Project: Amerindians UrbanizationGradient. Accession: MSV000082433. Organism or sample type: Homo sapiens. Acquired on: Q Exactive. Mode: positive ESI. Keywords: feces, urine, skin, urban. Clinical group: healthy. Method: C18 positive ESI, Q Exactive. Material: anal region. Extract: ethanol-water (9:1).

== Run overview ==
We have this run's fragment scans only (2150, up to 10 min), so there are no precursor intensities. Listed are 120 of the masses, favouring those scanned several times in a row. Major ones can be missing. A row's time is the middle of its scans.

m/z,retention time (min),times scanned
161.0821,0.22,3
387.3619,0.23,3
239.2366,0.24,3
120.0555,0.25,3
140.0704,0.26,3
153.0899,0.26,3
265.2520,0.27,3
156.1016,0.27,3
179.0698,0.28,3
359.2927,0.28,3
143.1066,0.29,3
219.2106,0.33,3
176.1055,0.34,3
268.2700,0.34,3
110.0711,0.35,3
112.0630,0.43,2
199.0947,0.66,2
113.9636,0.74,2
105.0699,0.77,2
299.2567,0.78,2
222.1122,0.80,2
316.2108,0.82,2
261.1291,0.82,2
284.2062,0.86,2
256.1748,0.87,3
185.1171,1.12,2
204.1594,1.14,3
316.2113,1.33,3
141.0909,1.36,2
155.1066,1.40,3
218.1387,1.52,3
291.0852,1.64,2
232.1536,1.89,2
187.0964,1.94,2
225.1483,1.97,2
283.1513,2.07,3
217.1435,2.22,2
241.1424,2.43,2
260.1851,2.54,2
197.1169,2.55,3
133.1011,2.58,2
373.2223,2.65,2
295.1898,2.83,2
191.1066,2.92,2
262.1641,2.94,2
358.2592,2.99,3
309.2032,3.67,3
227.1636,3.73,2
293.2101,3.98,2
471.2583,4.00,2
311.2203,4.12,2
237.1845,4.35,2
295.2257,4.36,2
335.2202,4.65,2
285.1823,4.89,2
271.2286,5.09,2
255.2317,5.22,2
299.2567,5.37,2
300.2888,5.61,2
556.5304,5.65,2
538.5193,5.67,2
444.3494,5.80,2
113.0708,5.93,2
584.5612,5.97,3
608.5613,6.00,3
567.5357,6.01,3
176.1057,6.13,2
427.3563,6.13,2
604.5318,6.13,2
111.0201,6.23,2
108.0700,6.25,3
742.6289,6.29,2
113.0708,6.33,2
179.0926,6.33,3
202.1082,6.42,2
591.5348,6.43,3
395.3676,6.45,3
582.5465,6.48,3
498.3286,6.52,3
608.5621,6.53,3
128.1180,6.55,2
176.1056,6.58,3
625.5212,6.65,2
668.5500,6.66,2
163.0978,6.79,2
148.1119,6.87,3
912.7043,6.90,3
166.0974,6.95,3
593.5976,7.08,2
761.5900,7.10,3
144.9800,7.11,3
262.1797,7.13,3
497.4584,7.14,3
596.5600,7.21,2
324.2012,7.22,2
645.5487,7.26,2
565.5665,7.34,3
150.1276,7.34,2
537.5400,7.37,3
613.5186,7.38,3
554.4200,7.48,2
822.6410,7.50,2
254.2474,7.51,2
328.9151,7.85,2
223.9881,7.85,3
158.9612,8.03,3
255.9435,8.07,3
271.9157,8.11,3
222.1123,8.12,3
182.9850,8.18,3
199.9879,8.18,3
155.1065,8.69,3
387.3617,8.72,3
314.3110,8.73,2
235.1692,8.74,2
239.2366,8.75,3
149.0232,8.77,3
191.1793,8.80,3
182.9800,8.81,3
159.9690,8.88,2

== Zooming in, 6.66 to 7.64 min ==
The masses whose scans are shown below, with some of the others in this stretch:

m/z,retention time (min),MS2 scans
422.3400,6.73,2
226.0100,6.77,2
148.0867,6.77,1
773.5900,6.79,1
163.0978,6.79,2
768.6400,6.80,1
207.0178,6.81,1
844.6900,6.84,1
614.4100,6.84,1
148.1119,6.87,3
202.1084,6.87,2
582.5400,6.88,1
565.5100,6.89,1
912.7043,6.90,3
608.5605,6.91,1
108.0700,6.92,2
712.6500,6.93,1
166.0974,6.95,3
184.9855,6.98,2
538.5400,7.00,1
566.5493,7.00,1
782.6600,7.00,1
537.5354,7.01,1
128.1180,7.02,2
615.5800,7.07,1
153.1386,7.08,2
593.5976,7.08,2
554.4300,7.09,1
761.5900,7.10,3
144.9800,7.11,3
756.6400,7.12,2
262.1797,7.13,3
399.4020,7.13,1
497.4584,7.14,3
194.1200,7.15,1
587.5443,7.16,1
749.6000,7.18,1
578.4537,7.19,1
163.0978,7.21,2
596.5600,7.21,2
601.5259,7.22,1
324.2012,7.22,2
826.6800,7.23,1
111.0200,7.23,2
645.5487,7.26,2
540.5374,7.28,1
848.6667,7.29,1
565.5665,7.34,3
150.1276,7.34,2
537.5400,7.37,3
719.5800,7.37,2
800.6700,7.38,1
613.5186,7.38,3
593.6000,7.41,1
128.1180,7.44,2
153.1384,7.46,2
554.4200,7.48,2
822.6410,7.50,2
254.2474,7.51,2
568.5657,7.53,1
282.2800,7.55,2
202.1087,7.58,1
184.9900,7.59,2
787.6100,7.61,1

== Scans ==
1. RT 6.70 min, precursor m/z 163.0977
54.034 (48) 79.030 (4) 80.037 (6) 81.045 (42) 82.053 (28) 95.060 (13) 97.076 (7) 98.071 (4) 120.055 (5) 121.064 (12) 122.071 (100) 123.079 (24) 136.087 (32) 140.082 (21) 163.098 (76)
The ion is C8H11N4+. Estimated probability 1.00.
Assigned peaks:
54.034 C3H4N+
81.045 C4H5N2+ (loss of C4H6N2)
95.060 C5H7N2+ (loss of C3H4N2)
97.076 C5H9N2+ (loss of C3H2N2)
98.071 C4H8N3+ (loss of C4H3N)
120.055 C6H6N3+ (loss of C2H5N)
121.064 C6H7N3+•
122.071 C6H8N3+ (loss of C2H3N)
123.079 C6H9N3+•
136.087 C7H10N3+ (loss of HCN)
163.098 C8H11N4+ (precursor)

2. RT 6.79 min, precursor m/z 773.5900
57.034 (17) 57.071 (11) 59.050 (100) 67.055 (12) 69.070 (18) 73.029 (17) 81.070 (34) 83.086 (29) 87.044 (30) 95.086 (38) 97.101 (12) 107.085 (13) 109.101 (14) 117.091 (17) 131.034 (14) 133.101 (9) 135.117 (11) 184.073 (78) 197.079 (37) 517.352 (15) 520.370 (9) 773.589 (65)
Fragments with one fitting formula: 135.117 C10H15+, 109.101 C8H13+, 107.085 C8H11+, 97.101 C7H13+, 95.086 C7H11+, 87.044 C4H7O2+, 83.086 C6H11+, 81.070 C6H9+, 73.029 C3H5O2+, 69.070 C5H9+, 67.055 C5H7+, 59.050 C3H7O+, 57.071 C4H9+, 57.034 C3H5O+.

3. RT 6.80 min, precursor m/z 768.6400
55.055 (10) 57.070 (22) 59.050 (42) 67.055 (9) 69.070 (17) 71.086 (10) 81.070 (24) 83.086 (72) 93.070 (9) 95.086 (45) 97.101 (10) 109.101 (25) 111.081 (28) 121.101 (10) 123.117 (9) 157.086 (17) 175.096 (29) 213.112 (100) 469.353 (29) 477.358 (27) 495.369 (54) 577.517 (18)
Fragments with one fitting formula: 123.117 C9H15+, 109.101 C8H13+, 97.101 C7H13+, 95.086 C7H11+, 93.070 C7H9+, 83.086 C6H11+, 81.070 C6H9+, 71.086 C5H11+, 69.070 C5H9+, 67.055 C5H7+, 59.050 C3H7O+, 57.070 C4H9+, 55.055 C4H7+.

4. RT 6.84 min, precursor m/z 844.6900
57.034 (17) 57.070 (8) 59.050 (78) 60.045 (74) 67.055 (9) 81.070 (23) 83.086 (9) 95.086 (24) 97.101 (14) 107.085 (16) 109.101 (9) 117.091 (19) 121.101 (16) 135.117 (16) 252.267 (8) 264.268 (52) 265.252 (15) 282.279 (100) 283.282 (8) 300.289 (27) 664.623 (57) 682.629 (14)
Ion C48H94NO10+, likely [M+H]+ of C48H93NO10; structure open. Estimated probability 0.93. Likely class: Sphingolipids.
Assigned peaks:
57.034 C3H5O+
57.070 C4H9+
59.050 C3H7O+
60.045 C2H6NO+
67.055 C5H7+
81.070 C6H9+
83.086 C6H11+
95.086 C7H11+
97.101 C7H13+
107.085 C8H11+
109.101 C8H13+
117.091 C6H13O2+
135.117 C10H15+
264.268 C18H34N+
265.252 C18H33O+
282.279 C18H36NO+
300.289 C18H38NO2+
664.623 C42H82NO4+
682.629 C46H82O3+•

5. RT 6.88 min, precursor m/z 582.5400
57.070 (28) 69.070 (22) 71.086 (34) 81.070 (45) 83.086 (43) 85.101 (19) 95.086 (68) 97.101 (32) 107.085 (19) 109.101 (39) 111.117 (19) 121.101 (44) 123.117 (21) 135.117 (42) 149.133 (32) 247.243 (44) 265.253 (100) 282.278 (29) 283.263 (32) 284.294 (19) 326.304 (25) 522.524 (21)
Fragments with one fitting formula: 149.133 C11H17+, 135.117 C10H15+, 123.117 C9H15+, 111.117 C8H15+, 109.101 C8H13+, 107.085 C8H11+, 97.101 C7H13+, 95.086 C7H11+, 85.101 C6H13+, 83.086 C6H11+, 81.070 C6H9+, 71.086 C5H11+, 69.070 C5H9+, 57.070 C4H9+.

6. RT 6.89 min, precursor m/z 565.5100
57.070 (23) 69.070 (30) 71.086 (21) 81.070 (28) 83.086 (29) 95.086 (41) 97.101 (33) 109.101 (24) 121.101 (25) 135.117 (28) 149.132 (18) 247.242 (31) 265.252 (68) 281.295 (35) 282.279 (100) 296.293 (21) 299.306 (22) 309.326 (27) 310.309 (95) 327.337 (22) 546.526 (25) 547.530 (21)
Fragments with one fitting formula: 149.132 C11H17+, 135.117 C10H15+, 109.101 C8H13+, 97.101 C7H13+, 95.086 C7H11+, 83.086 C6H11+, 81.070 C6H9+, 71.086 C5H11+, 69.070 C5H9+, 57.070 C4H9+. Ranked ion formulas (unconfirmed): C38H65N2O+, score 0.23.

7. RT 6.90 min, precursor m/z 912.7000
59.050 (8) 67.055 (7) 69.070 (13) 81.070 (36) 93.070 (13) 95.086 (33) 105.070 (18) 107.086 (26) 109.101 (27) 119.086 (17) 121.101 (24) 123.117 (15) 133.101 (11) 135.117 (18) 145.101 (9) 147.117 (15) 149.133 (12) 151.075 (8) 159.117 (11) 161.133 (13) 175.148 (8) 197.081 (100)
Ion C59H94NO6+, likely [M+NH4]+ of C59H90O6; structure open. Estimated probability 0.78.
Assigned peaks:
59.050 C3H7O+
67.055 C5H7+
69.070 C5H9+
81.070 C6H9+
93.070 C7H9+
95.086 C7H11+
105.070 C8H9+
107.086 C8H11+
109.101 C8H13+
119.086 C9H11+
123.117 C9H15+
135.117 C10H15+
145.101 C11H13+
147.117 C11H15+
149.133 C11H17+
151.075 C9H11O2+
159.117 C12H15+
161.133 C12H17+
175.148 C13H19+
197.081 C10H13O4+

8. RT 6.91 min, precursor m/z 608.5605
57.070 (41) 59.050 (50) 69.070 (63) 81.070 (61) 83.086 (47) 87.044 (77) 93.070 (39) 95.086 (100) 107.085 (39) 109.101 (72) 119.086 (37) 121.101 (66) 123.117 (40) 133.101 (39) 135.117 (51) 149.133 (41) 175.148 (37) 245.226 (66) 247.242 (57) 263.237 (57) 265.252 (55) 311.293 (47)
Ion formula probably C38H74NO4+. Estimated probability 0.86.
Assigned peaks:
57.070 C4H9+
59.050 C3H7O+
69.070 C5H9+
81.070 C6H9+
83.086 C6H11+
87.044 C4H7O2+
93.070 C7H9+
95.086 C7H11+
107.085 C8H11+
109.101 C8H13+
119.086 C9H11+
123.117 C9H15+
135.117 C10H15+
149.133 C11H17+
175.148 C13H19+
245.226 C18H29+
247.242 C18H31+
263.237 C18H31O+
265.252 C18H33O+
311.293 C20H39O2+
Ranked candidates for C38H70O4 [M+NH4]+:
Polyoxyethylene dioleate, CCCCCCCCC=CCCCCCCCC(=O)OCCOC(=O)CCCCCCCC=CCCCCCCCC (25%)
2-[(9Z,12Z)-octadeca-9,12-dienoyl]oxyicosanoic acid, CCCCCC=CCC=CCCCCCCCC(=O)OC(CCCCCCCCCCCCCCCCCC)C(=O)O (3%)
other (72%)

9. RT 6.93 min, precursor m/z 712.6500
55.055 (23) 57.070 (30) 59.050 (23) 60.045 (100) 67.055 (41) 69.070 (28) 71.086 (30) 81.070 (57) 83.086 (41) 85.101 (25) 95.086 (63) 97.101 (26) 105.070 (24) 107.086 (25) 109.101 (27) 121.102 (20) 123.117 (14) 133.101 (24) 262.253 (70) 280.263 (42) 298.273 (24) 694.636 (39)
Fragments with one fitting formula: 123.117 C9H15+, 109.101 C8H13+, 107.086 C8H11+, 105.070 C8H9+, 97.101 C7H13+, 95.086 C7H11+, 85.101 C6H13+, 83.086 C6H11+, 81.070 C6H9+, 71.086 C5H11+, 69.070 C5H9+, 67.055 C5H7+, 60.045 C2H6NO+, 59.050 C3H7O+, 57.070 C4H9+, 55.055 C4H7+.

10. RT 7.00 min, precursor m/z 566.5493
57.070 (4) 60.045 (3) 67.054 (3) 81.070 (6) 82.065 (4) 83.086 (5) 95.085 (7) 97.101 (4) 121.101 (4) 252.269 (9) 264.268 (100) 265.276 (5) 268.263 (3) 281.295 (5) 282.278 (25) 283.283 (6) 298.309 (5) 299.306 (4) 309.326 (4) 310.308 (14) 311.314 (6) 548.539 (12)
Level 3: Cer 18:1;O2/18:0 | C36H71NO3 | [M+H]+.
Assigned peaks:
81.070 C6H9+
83.086 C6H11+
95.085 C7H11+
97.101 C7H13+
252.269 C17H34N+
264.268 C18H34N+
282.278 C18H36NO+
298.309 C19H40NO+
548.539 C36H70NO2+ (loss of H2O)

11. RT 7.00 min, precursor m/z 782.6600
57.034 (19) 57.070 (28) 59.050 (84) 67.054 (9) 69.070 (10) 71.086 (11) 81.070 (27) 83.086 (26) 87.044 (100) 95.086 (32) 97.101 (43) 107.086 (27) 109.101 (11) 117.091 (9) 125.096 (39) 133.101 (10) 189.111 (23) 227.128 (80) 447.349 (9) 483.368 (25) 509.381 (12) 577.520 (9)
Fragments with one fitting formula: 109.101 C8H13+, 107.086 C8H11+, 97.101 C7H13+, 95.086 C7H11+, 87.044 C4H7O2+, 83.086 C6H11+, 81.070 C6H9+, 71.086 C5H11+, 69.070 C5H9+, 67.054 C5H7+, 59.050 C3H7O+, 57.070 C4H9+, 57.034 C3H5O+.

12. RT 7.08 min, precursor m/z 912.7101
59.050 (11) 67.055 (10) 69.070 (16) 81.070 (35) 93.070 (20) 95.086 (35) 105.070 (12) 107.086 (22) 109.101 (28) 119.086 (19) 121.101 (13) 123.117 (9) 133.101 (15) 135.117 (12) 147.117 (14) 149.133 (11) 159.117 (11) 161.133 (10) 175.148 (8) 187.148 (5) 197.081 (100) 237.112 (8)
Ion C59H94NO6+, likely [M+NH4]+ of C59H90O6; structure open. Estimated probability 0.78.
Assigned peaks:
59.050 C3H7O+
67.055 C5H7+
69.070 C5H9+
81.070 C6H9+
93.070 C7H9+
95.086 C7H11+
105.070 C8H9+
107.086 C8H11+
109.101 C8H13+
119.086 C9H11+
123.117 C9H15+
135.117 C10H15+
147.117 C11H15+
149.133 C11H17+
159.117 C12H15+
161.133 C12H17+
175.148 C13H19+
187.148 C14H19+
197.081 C10H13O4+
237.112 C13H17O4+

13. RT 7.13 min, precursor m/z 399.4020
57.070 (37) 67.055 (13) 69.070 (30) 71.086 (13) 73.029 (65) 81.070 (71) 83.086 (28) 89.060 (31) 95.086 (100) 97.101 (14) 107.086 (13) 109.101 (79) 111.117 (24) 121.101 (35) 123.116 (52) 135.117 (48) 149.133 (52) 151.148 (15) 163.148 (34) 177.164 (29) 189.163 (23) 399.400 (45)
Fragments with one fitting formula: 163.148 C12H19+, 151.148 C11H19+, 149.133 C11H17+, 135.117 C10H15+, 123.116 C9H15+, 111.117 C8H15+, 109.101 C8H13+, 107.086 C8H11+, 97.101 C7H13+, 95.086 C7H11+, 89.060 C4H9O2+, 83.086 C6H11+, 81.070 C6H9+, 73.029 C3H5O2+, 71.086 C5H11+, 69.070 C5H9+, 67.055 C5H7+, 57.070 C4H9+. Possible markers: 89.060 (polyethylene glycol unit).

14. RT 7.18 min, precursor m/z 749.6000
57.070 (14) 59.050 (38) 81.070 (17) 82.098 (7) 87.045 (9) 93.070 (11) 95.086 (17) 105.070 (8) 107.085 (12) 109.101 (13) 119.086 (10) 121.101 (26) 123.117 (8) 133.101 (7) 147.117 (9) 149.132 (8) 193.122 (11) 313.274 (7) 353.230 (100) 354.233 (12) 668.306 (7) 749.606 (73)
Fragments with one fitting formula: 149.132 C11H17+, 147.117 C11H15+, 123.117 C9H15+, 119.086 C9H11+, 109.101 C8H13+, 107.085 C8H11+, 105.070 C8H9+, 95.086 C7H11+, 93.070 C7H9+, 87.045 C4H7O2+, 81.070 C6H9+, 59.050 C3H7O+, 57.070 C4H9+.

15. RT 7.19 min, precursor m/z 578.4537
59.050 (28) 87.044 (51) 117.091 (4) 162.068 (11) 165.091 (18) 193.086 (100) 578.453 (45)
Ranked ion formulas (unconfirmed): C31H65NO6P+, score 0.60; C38H60NO3+, score 0.27. If right, neutral C31H64NO6P, [M+H]+. If C31H65NO6P+: fragment formulas: 193.086 C11H13O3+, 165.091 C10H13O2+, 87.044 C4H7O2+, 59.050 C3H7O+.

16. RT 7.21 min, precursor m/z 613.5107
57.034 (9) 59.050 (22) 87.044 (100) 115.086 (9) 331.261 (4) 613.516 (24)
Fragments with one fitting formula: 115.086 C5H11N2O+, 87.044 C4H7O2+, 59.050 C3H7O+, 57.034 C3H5O+.

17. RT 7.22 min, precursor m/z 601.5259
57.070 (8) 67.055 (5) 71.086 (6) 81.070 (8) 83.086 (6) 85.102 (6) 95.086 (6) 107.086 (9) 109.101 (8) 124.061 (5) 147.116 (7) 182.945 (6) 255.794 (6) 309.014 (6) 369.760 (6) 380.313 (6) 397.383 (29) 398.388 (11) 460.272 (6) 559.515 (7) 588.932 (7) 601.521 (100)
Neutral losses: C2H2O to 559.515. Fragments with one fitting formula: 147.116 C11H15+, 109.101 C8H13+, 107.086 C8H11+, 95.086 C7H11+, 85.102 C6H13+, 83.086 C6H11+, 81.070 C6H9+, 71.086 C5H11+, 67.055 C5H7+, 57.070 C4H9+.

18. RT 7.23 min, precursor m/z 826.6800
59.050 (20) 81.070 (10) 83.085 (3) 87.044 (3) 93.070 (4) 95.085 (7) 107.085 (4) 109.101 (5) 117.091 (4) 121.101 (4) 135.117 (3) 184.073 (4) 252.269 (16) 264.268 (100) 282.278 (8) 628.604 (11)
Ion C48H92NO9+, likely [M+H]+ of C48H91NO9; structure open. Estimated probability 0.94.
Assigned peaks:
59.050 C3H7O+
81.070 C6H9+
95.085 C7H11+
109.101 C8H13+
252.269 C17H34N+
264.268 C18H34N+
282.278 C18H36NO+
628.604 C42H78NO2+

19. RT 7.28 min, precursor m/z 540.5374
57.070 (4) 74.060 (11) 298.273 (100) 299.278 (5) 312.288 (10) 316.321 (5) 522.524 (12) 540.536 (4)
Ranked ion formulas (unconfirmed): C34H70NO3+, score 0.85. If right, neutral C34H69NO3, [M+H]+. If C34H70NO3+: fragment formulas: 522.524 C34H68NO2+, 316.321 C19H42NO2+, 312.288 C19H38NO2+, 298.273 C18H36NO2+, 74.060 C3H8NO+.

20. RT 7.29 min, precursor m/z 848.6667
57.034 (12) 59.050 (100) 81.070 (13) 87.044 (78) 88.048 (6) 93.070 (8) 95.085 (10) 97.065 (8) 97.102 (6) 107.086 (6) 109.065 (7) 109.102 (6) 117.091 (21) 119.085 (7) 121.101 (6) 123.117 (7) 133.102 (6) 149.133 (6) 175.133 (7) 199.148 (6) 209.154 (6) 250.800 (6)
Elutes with scan 18, and together they fit one molecule, C48H91NO9, as [M+H]+ there and [M+Na]+ here. Without that clue: Fragments with one fitting formula: 149.133 C11H17+, 123.117 C9H15+, 119.085 C9H11+, 109.102 C8H13+, 107.086 C8H11+, 97.102 C7H13+, 97.065 C6H9O+, 95.085 C7H11+, 93.070 C7H9+, 87.044 C4H7O2+, 81.070 C6H9+, 59.050 C3H7O+, 57.034 C3H5O+.

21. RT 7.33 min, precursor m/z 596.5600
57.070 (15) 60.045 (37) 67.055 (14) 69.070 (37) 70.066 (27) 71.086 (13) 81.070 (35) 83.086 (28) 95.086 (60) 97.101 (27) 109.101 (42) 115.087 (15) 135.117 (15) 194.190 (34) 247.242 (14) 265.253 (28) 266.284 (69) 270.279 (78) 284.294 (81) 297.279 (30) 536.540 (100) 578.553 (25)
Ion C37H74NO4+, likely [M+H]+ of C37H73NO4; structure open. Estimated probability 0.92.
Assigned peaks:
57.070 C4H9+
60.045 C2H6NO+
67.055 C5H7+
69.070 C5H9+
70.066 C4H8N+
71.086 C5H11+
81.070 C6H9+
83.086 C6H11+
95.086 C7H11+
97.101 C7H13+
109.101 C8H13+
135.117 C10H15+
194.190 C13H24N+
247.242 C18H31+
265.253 C18H33O+
266.284 C18H36N+
270.279 C17H36NO+
284.294 C18H38NO+
297.279 C19H37O2+
536.540 C35H70NO2+ (loss of C2H4O2)
578.553 C37H72NO3+ (loss of H2O)

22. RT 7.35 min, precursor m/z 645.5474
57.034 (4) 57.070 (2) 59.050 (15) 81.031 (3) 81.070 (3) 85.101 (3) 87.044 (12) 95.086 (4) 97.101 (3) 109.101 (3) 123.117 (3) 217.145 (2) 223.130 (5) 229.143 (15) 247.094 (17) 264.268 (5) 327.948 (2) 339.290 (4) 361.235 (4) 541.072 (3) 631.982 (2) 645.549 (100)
Fragments with one fitting formula: 123.117 C9H15+, 109.101 C8H13+, 97.101 C7H13+, 95.086 C7H11+, 87.044 C4H7O2+, 85.101 C6H13+, 81.070 C6H9+, 59.050 C3H7O+, 57.070 C4H9+, 57.034 C3H5O+.

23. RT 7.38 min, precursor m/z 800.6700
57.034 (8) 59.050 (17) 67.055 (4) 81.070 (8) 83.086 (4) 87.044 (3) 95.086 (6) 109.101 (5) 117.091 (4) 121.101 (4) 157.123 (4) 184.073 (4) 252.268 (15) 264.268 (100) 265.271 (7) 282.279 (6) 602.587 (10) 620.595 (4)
Fragments with one fitting formula: 109.101 C8H13+, 95.086 C7H11+, 81.070 C6H9+, 59.050 C3H7O+, 57.034 C3H5O+.

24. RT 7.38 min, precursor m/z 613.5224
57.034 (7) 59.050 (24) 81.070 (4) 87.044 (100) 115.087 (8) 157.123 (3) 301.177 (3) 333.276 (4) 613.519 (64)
Fragments with one fitting formula: 115.087 C5H11N2O+, 87.044 C4H7O2+, 59.050 C3H7O+, 57.034 C3H5O+.

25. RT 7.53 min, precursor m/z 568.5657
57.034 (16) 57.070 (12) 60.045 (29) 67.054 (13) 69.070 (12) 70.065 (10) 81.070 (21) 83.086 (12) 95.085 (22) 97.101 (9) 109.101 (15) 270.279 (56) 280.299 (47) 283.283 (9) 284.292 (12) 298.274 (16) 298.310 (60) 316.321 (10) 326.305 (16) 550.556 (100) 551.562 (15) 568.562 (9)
A weak lead: Cer 36:0;O2, C36H73NO3, [M+H]+. This scan alone may not settle the call. Estimated probability 0.66.
Assigned peaks:
57.034 C3H5O+
57.070 C4H9+
60.045 C2H6NO+
67.054 C5H7+
69.070 C5H9+
70.065 C4H8N+
81.070 C6H9+
83.086 C6H11+
95.085 C7H11+
97.101 C7H13+
109.101 C8H13+
270.279 C17H36NO+
280.299 C19H38N+
298.274 C18H36NO2+
298.310 C19H40NO+
316.321 C19H42NO2+
326.305 C20H40NO2+
550.556 C36H72NO2+ (loss of H2O)
568.562 C36H74NO3+ (precursor)

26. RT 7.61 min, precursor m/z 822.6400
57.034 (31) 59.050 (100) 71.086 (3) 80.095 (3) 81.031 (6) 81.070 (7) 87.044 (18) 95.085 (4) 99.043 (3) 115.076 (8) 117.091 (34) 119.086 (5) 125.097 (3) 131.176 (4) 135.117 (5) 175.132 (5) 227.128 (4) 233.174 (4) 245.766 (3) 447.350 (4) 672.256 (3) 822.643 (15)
Fragments with one fitting formula: 87.044 C4H7O2+, 81.070 C6H9+, 59.050 C3H7O+, 57.034 C3H5O+.

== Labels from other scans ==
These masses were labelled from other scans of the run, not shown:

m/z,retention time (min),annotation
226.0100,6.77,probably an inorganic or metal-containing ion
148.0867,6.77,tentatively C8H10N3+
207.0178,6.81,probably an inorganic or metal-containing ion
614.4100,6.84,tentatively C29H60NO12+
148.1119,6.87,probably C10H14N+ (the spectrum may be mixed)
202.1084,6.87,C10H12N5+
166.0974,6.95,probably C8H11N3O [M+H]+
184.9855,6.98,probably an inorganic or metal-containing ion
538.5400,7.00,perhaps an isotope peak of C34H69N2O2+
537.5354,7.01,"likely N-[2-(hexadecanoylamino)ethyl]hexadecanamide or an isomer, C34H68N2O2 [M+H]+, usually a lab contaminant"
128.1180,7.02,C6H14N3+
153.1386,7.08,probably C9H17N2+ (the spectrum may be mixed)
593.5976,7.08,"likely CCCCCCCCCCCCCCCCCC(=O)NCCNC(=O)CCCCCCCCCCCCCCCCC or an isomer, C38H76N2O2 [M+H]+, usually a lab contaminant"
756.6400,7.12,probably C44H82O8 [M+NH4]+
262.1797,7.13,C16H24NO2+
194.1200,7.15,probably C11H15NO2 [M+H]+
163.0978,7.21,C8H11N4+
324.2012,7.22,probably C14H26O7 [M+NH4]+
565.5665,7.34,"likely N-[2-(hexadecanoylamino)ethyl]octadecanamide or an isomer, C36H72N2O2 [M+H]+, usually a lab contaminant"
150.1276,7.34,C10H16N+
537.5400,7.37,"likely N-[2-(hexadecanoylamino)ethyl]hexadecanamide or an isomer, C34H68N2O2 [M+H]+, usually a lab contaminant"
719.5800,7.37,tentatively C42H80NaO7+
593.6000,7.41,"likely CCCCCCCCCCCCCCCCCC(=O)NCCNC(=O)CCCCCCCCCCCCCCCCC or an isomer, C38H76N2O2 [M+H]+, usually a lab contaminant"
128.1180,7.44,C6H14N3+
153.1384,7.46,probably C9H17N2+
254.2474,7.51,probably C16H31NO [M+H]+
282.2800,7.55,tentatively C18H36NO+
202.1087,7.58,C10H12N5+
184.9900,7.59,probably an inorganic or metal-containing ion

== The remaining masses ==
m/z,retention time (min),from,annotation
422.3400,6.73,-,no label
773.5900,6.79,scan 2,no label
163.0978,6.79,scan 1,C8H11N4+
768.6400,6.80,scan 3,no label
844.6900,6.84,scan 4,probably C48H93NO10 [M+H]+
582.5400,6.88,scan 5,no label
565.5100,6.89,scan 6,no label
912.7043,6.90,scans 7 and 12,probably C59H90O6 [M+NH4]+
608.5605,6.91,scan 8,tentatively C38H74NO4+
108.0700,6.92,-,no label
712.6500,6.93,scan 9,no label
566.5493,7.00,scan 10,"Cer 18:1;O2/18:0, C36H71NO3 [M+H]+"
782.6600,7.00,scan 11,no label
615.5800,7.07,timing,"probably [M+Na]+ of the molecule that gives 593.5976 (C38H76N2O2), usually a lab contaminant"
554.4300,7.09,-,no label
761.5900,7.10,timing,probably [M+Na]+ of the molecule that gives 756.6400 (C44H82O8)
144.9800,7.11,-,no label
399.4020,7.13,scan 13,no label
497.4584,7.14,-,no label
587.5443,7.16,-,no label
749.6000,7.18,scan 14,no label
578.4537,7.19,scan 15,no label
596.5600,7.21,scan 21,probably C37H73NO4 [M+H]+
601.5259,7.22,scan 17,no label
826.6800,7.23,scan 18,probably C48H91NO9 [M+H]+
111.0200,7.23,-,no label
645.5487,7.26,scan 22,no label
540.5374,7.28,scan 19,no label
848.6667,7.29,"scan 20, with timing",probably [M+Na]+ of the molecule that gives 826.6800 (C48H91NO9)
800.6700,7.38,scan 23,no label
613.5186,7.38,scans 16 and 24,no label
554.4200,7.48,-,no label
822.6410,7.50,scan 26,no label
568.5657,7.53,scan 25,"tentatively Cer 36:0;O2, C36H73NO3 [M+H]+"
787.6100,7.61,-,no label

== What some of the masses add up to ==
- At 7.08 min, 2 masses probably come from one molecule, likely CCCCCCCCCCCCCCCCCC(=O)NCCNC(=O)CCCCCCCCCCCCCCCCC or an isomer (C38H76N2O2), usually a lab contaminant: 593.5976 [M+H]+ and 615.5800 [M+Na]+.
- At 7.12 min, 2 masses probably come from one molecule, C44H82O8: 756.6400 [M+NH4]+ and 761.5900 [M+Na]+.
- At 7.23 min, 2 masses probably come from one molecule, C48H91NO9: 826.6800 [M+H]+ and 848.6667 [M+Na]+.